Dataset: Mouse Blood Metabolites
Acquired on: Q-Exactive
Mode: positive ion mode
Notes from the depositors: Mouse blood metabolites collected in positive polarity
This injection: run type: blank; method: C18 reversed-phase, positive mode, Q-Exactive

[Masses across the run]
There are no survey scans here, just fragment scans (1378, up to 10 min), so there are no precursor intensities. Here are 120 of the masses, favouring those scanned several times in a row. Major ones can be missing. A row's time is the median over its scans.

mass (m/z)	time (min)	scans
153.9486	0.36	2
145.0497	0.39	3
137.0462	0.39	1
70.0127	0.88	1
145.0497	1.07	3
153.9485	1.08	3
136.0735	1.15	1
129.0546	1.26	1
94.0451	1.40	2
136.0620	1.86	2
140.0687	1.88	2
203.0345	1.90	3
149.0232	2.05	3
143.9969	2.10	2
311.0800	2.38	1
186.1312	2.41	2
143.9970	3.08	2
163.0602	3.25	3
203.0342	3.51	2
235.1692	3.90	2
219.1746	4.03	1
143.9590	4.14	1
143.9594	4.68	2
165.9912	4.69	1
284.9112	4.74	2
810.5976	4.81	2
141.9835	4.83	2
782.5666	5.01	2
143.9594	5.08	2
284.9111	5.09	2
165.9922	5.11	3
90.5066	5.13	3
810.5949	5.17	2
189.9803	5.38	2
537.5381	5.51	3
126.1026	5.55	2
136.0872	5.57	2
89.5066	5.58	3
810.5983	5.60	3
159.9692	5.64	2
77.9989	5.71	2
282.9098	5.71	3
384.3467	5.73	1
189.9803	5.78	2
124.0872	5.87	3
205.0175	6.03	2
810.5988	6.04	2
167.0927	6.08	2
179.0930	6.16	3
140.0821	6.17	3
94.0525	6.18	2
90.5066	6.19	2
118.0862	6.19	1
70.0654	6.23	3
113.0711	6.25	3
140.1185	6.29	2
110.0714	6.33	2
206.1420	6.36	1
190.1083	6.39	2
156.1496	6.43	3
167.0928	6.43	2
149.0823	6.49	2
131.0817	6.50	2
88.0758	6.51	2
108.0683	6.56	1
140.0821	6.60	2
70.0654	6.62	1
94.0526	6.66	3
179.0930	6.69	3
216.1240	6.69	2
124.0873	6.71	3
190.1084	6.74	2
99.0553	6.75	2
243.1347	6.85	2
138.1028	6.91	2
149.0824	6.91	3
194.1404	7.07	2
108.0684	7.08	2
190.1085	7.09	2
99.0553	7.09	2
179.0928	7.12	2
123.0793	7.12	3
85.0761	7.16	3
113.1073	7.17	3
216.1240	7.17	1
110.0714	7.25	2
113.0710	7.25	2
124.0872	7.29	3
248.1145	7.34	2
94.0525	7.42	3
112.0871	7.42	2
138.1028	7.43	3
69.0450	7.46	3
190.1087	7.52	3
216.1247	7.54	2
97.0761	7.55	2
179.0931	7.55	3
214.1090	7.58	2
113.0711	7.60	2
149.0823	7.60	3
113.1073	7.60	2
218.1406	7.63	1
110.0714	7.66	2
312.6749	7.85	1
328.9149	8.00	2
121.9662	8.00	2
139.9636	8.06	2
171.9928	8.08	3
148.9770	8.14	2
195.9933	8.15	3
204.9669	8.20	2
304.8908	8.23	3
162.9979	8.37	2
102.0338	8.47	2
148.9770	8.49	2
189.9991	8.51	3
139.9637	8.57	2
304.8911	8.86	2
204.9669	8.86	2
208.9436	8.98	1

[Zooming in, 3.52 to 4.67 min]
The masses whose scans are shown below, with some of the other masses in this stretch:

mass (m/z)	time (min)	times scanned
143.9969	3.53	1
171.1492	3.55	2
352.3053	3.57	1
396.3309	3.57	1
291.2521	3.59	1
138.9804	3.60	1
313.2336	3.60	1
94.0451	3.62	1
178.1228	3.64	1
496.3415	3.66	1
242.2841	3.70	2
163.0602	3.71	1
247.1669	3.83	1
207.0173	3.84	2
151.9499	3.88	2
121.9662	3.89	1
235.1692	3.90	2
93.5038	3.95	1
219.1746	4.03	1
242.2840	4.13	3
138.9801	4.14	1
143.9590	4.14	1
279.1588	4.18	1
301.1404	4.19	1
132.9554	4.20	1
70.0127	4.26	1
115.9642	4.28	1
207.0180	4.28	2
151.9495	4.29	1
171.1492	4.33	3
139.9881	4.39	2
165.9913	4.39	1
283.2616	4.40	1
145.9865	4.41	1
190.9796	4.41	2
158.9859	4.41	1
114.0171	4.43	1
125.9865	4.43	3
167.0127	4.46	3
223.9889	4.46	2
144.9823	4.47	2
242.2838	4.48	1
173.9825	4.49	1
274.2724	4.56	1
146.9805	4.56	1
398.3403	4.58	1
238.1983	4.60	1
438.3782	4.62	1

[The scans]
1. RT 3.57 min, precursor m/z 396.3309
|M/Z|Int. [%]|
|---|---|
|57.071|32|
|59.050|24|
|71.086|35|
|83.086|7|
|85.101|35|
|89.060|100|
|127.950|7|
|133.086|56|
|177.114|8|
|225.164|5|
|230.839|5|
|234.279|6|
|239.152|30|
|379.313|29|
[M+NH4]+ of C20H42O6; a weak lead is 2-[2-[2-[2-(2-decoxyethoxy)ethoxy]ethoxy]ethoxy]ethanol, CCCCCCCCCCOCCOCCOCCOCCOCCO or something close to it. Estimated probability 0.51. Class: Organooxygen compounds.

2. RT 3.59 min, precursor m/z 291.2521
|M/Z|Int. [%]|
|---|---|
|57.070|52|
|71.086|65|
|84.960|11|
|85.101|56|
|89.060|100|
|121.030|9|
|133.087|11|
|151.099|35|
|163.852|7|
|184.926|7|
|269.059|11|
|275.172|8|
[M+H]+ of C16H34O4; probably 2-[2-(2-decoxyethoxy)ethoxy]ethanol, CCCCCCCCCCOCCOCCOCCO or a near isomer. Estimated probability 0.72. Class: Organooxygen compounds.

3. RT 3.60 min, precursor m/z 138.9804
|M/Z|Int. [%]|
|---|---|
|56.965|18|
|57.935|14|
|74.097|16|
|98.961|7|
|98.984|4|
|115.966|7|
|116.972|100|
Reads as inorganic or metal-containing ion. Estimated probability 0.80.

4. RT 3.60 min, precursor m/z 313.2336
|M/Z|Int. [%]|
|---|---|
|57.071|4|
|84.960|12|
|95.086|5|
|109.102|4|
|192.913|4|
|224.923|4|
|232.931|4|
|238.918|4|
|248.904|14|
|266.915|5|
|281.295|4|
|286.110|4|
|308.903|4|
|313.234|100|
Elutes with scan 2, and the two masses fit one molecule, C16H34O4, as [M+H]+ there and [M+Na]+ here. That would make the ion C16H34NaO4+.

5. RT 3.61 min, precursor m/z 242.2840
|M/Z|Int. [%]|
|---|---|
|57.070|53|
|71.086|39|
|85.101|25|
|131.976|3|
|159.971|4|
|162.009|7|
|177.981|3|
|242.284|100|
Composition C16H36N+; not identified further. Estimated probability 1.00. Class: Organonitrogen compounds.

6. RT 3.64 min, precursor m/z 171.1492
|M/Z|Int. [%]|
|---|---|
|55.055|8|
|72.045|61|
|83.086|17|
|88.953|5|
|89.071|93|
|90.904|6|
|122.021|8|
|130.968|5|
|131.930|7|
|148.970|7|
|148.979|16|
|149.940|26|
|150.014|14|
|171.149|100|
Ion C9H19N2O+, likely [M+H]+ of C9H18N2O; structure open. Estimated probability 0.99.

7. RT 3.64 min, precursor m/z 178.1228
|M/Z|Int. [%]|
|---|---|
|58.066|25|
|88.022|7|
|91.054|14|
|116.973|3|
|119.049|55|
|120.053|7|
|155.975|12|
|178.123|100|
Composition C11H16NO+; not identified further. Estimated probability 1.00.
Ranked candidates for C11H16NO [M]+: (3-formylphenyl)methyl-trimethylazanium, C[N+](C)(C)Cc1cccc(C=O)c1: 34%; (2-formylphenyl)methyl-trimethylazanium, C[N+](C)(C)Cc1ccccc1C=O: 27%; trimethyl(phenacyl)azanium, C[N+](C)(C)CC(=O)c1ccccc1: 16%; (4-formylphenyl)methyl-trimethylazanium, C[N+](C)(C)Cc1ccc(C=O)cc1: 4%; other: 19%

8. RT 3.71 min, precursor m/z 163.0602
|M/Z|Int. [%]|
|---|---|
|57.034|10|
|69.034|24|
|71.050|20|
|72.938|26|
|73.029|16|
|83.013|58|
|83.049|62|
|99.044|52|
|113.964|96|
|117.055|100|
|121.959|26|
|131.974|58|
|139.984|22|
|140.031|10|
Composition C6H11O5+; not identified further. Estimated probability 1.00.

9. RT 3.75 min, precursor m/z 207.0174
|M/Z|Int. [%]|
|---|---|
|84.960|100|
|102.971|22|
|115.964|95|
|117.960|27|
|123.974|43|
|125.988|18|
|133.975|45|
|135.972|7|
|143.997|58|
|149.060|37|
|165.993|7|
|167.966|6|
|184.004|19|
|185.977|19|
Reads as inorganic or metal-containing ion. Estimated probability 0.80.

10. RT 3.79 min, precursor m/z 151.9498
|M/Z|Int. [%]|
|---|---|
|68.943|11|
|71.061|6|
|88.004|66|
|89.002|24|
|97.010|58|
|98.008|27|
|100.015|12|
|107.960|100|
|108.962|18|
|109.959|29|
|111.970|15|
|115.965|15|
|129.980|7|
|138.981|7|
Neutral losses: CO2 to 107.960.

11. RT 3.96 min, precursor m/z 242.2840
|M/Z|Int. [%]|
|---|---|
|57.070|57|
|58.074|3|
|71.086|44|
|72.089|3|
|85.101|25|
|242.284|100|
Composition C16H36N+; not identified further. Estimated probability 1.00. Class: Organonitrogen compounds.

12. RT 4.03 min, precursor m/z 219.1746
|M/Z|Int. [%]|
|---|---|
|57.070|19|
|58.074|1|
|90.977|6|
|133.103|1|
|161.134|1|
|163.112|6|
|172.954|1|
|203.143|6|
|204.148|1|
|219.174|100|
Ion C15H23O+, likely [M+H]+ of C15H22O; structure open. Estimated probability 0.91.
Ranked candidates: 3,5-Di-tert-butylbenzaldehyde, CC(C)(C)c1cc(C=O)cc(C(C)(C)C)c1 as [M+H]+: 35%; 3,5-Di-tert-butyl-4-hydroxybenzyl alcohol, CC(C)(C)c1cc(CO)cc(C(C)(C)C)c1O as [M+H-H2O]+: 8%; other: 57%

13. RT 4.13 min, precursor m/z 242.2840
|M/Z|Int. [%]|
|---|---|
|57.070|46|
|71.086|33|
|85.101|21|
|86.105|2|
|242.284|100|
Composition C16H36N+; not identified further. Estimated probability 1.00. Class: Organonitrogen compounds.

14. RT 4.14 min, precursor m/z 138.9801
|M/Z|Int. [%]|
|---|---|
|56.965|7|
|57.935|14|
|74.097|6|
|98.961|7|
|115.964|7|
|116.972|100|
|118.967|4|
Reads as inorganic or metal-containing ion. Estimated probability 0.80.

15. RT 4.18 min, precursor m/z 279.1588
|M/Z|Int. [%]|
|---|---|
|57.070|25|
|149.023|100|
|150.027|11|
[M+H]+ of C16H22O4; a weak lead is Dibutyl phthalate, CCCCOC(=O)c1ccccc1C(=O)OCCCC or something close to it. Estimated probability 0.55. Class: Benzene and substituted derivatives.

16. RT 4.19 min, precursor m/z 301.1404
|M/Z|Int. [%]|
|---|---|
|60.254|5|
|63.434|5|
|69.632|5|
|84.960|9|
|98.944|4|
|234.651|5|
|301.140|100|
Elutes with scan 15, and together they fit one molecule, C16H22O4, as [M+H]+ there and [M+Na]+ here. The ion is then C16H22NaO4+.

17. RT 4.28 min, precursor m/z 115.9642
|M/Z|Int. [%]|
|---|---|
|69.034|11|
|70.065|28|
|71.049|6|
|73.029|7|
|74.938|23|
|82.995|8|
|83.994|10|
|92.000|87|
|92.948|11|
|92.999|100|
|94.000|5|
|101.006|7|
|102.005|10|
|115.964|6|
Not annotated.

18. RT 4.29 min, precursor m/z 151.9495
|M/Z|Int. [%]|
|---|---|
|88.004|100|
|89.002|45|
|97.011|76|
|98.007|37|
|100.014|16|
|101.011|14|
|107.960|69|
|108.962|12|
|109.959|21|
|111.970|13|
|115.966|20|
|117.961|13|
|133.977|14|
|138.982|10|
Neutral losses: H2S to 117.961, CO2 to 107.960.

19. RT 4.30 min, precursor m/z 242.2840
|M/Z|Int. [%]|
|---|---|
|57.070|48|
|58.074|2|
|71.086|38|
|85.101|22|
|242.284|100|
Composition C16H36N+; not identified further. Estimated probability 1.00. Class: Organonitrogen compounds.

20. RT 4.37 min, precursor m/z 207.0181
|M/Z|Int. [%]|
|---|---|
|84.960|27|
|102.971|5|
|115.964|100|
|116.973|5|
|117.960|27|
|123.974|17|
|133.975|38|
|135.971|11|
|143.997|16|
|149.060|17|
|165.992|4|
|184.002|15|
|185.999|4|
Reads as inorganic or metal-containing ion. Estimated probability 0.80.

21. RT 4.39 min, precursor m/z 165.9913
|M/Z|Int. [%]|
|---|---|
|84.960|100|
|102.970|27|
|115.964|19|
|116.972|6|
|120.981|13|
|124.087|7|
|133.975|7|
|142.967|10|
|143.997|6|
Reads as inorganic or metal-containing ion. This scan alone may not settle the call. Estimated probability 0.78.

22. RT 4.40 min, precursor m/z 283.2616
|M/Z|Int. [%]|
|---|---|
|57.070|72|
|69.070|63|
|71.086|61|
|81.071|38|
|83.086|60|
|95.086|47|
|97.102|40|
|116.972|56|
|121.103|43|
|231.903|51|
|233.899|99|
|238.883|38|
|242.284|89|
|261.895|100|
Composition C18H35O2+; not identified further. This scan alone may not settle the call. Some main peaks are unassigned, so the spectrum may be mixed.

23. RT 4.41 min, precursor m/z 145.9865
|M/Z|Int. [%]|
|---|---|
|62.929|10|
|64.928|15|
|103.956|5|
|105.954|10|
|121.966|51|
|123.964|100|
Reads as inorganic or metal-containing ion. Estimated probability 0.80.

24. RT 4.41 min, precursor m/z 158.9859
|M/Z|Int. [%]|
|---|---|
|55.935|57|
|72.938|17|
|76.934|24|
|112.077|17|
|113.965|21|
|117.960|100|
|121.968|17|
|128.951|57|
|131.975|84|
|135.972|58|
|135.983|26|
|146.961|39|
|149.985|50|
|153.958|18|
Reads as inorganic or metal-containing ion. Estimated probability 0.80.

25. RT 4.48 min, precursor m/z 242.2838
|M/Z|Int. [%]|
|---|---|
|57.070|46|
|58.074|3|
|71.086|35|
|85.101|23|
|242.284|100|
Composition C16H36N+; not identified further. Estimated probability 1.00. Class: Organonitrogen compounds.

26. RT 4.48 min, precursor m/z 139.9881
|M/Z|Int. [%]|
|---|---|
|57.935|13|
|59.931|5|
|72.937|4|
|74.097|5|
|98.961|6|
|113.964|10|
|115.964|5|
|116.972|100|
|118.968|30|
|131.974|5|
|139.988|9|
Reads as inorganic or metal-containing ion. Estimated probability 0.80.

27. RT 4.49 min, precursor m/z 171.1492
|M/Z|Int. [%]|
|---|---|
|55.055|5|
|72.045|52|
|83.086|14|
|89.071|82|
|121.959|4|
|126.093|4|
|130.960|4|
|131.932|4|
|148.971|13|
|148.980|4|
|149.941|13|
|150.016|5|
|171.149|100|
Tentatively 3-Cyclohexyl-1,1-dimethylurea, CN(C)C(=O)NC1CCCCC1 (C9H18N2O, [M+H]+). Estimated probability 0.60.
Ranked candidates for C9H18N2O [M+H]+: 3-Cyclohexyl-1,1-dimethylurea, CN(C)C(=O)NC1CCCCC1: 60%; other: 40%

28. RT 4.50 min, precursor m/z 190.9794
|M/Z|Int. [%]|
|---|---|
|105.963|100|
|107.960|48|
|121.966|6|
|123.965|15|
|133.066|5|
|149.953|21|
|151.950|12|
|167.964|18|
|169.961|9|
Reads as inorganic or metal-containing ion. Estimated probability 0.80.

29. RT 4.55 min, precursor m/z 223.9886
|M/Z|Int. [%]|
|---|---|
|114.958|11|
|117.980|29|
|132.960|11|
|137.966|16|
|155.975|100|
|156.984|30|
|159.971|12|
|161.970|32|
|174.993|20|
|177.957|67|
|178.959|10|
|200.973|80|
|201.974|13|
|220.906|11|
Reads as inorganic or metal-containing ion. Estimated probability 0.80.

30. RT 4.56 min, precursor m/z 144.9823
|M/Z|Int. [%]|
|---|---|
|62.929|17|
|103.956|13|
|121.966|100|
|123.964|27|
Reads as inorganic or metal-containing ion. Estimated probability 0.80.

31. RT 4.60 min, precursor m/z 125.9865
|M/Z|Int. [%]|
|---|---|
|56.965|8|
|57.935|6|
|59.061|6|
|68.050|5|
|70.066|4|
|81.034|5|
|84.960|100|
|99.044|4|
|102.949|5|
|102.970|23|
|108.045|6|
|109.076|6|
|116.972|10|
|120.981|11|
Reads as inorganic or metal-containing ion. Estimated probability 0.80.

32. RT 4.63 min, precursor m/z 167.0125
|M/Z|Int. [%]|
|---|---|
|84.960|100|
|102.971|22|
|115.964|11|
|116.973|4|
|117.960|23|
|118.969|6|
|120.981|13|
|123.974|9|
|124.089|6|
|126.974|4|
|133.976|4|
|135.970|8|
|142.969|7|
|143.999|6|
Reads as inorganic or metal-containing ion. Estimated probability 0.80.

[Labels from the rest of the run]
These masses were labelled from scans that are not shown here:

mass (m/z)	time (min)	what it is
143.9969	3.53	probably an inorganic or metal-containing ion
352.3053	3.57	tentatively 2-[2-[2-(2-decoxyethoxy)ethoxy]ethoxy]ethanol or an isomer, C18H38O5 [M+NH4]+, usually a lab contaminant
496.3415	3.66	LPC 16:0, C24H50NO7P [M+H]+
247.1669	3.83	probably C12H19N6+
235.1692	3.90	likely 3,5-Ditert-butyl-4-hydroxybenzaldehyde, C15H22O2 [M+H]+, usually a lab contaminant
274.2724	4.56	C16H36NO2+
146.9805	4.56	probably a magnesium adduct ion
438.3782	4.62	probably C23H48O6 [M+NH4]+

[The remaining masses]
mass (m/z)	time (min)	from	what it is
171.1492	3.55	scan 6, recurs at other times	probably C9H18N2O [M+H]+ (perhaps background, or a peak's tail)
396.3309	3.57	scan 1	tentatively 2-[2-[2-[2-(2-decoxyethoxy)ethoxy]ethoxy]ethoxy]ethanol or an isomer, C20H42O6 [M+NH4]+, usually a lab contaminant
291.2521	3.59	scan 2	likely 2-[2-(2-decoxyethoxy)ethoxy]ethanol or an isomer, C16H34O4 [M+H]+, usually a lab contaminant
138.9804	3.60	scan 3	probably an inorganic or metal-containing ion
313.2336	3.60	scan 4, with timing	probably [M+Na]+ of the molecule that gives 291.2521 (likely 2-[2-(2-decoxyethoxy)ethoxy]ethanol or an isomer), usually a lab contaminant
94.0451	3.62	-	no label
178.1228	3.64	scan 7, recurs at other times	C11H16NO+ (perhaps background, or a peak's tail)
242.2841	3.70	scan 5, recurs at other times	C16H36N+ (perhaps background, or a peak's tail)
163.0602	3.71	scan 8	C6H11O5+
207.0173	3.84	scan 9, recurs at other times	probably an inorganic or metal-containing ion (perhaps background, or a peak's tail)
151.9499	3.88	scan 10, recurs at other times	no label (perhaps background, or a peak's tail)
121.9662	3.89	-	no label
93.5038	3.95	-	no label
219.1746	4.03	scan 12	probably C15H22O [M+H]+
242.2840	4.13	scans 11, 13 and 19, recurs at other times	C16H36N+ (perhaps background, or a peak's tail)
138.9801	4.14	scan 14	probably an inorganic or metal-containing ion
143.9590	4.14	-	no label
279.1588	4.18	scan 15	tentatively Dibutyl phthalate or an isomer, C16H22O4 [M+H]+, usually a lab contaminant
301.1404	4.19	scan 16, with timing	probably [M+Na]+ of the molecule that gives 279.1588 (tentatively Dibutyl phthalate or an isomer), usually a lab contaminant
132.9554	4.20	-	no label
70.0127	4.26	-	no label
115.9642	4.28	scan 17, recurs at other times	no label (perhaps background, or a peak's tail)
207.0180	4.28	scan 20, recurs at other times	probably an inorganic or metal-containing ion (perhaps background, or a peak's tail)
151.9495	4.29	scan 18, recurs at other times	no label (perhaps background, or a peak's tail)
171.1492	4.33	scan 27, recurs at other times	tentatively 3-Cyclohexyl-1,1-dimethylurea, C9H18N2O [M+H]+ (perhaps background, or a peak's tail)
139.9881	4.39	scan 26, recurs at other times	probably an inorganic or metal-containing ion (perhaps background, or a peak's tail)
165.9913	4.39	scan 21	probably an inorganic or metal-containing ion
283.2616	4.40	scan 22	probably C18H35O2+ (the spectrum may be mixed)
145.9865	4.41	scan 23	probably an inorganic or metal-containing ion
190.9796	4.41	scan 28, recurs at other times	probably an inorganic or metal-containing ion (perhaps background, or a peak's tail)
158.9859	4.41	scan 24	probably an inorganic or metal-containing ion
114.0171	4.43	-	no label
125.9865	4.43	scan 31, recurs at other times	probably an inorganic or metal-containing ion (perhaps background, or a peak's tail)
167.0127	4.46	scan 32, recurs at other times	probably an inorganic or metal-containing ion (perhaps background, or a peak's tail)
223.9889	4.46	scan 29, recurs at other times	probably an inorganic or metal-containing ion (perhaps background, or a peak's tail)
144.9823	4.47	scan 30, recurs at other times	probably an inorganic or metal-containing ion (perhaps background, or a peak's tail)
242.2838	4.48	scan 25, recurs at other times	C16H36N+ (perhaps background, or a peak's tail)
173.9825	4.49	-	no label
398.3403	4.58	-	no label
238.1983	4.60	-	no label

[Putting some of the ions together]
- At 3.59 min, 2 masses probably come from one molecule, likely 2-[2-(2-decoxyethoxy)ethoxy]ethanol or an isomer (C16H34O4), usually a lab contaminant: 291.2521 [M+H]+ and 313.2336 [M+Na]+.
- At 4.18 min, 2 masses probably come from one molecule, tentatively Dibutyl phthalate or an isomer (C16H22O4), usually a lab contaminant: 279.1588 [M+H]+ and 301.1404 [M+Na]+.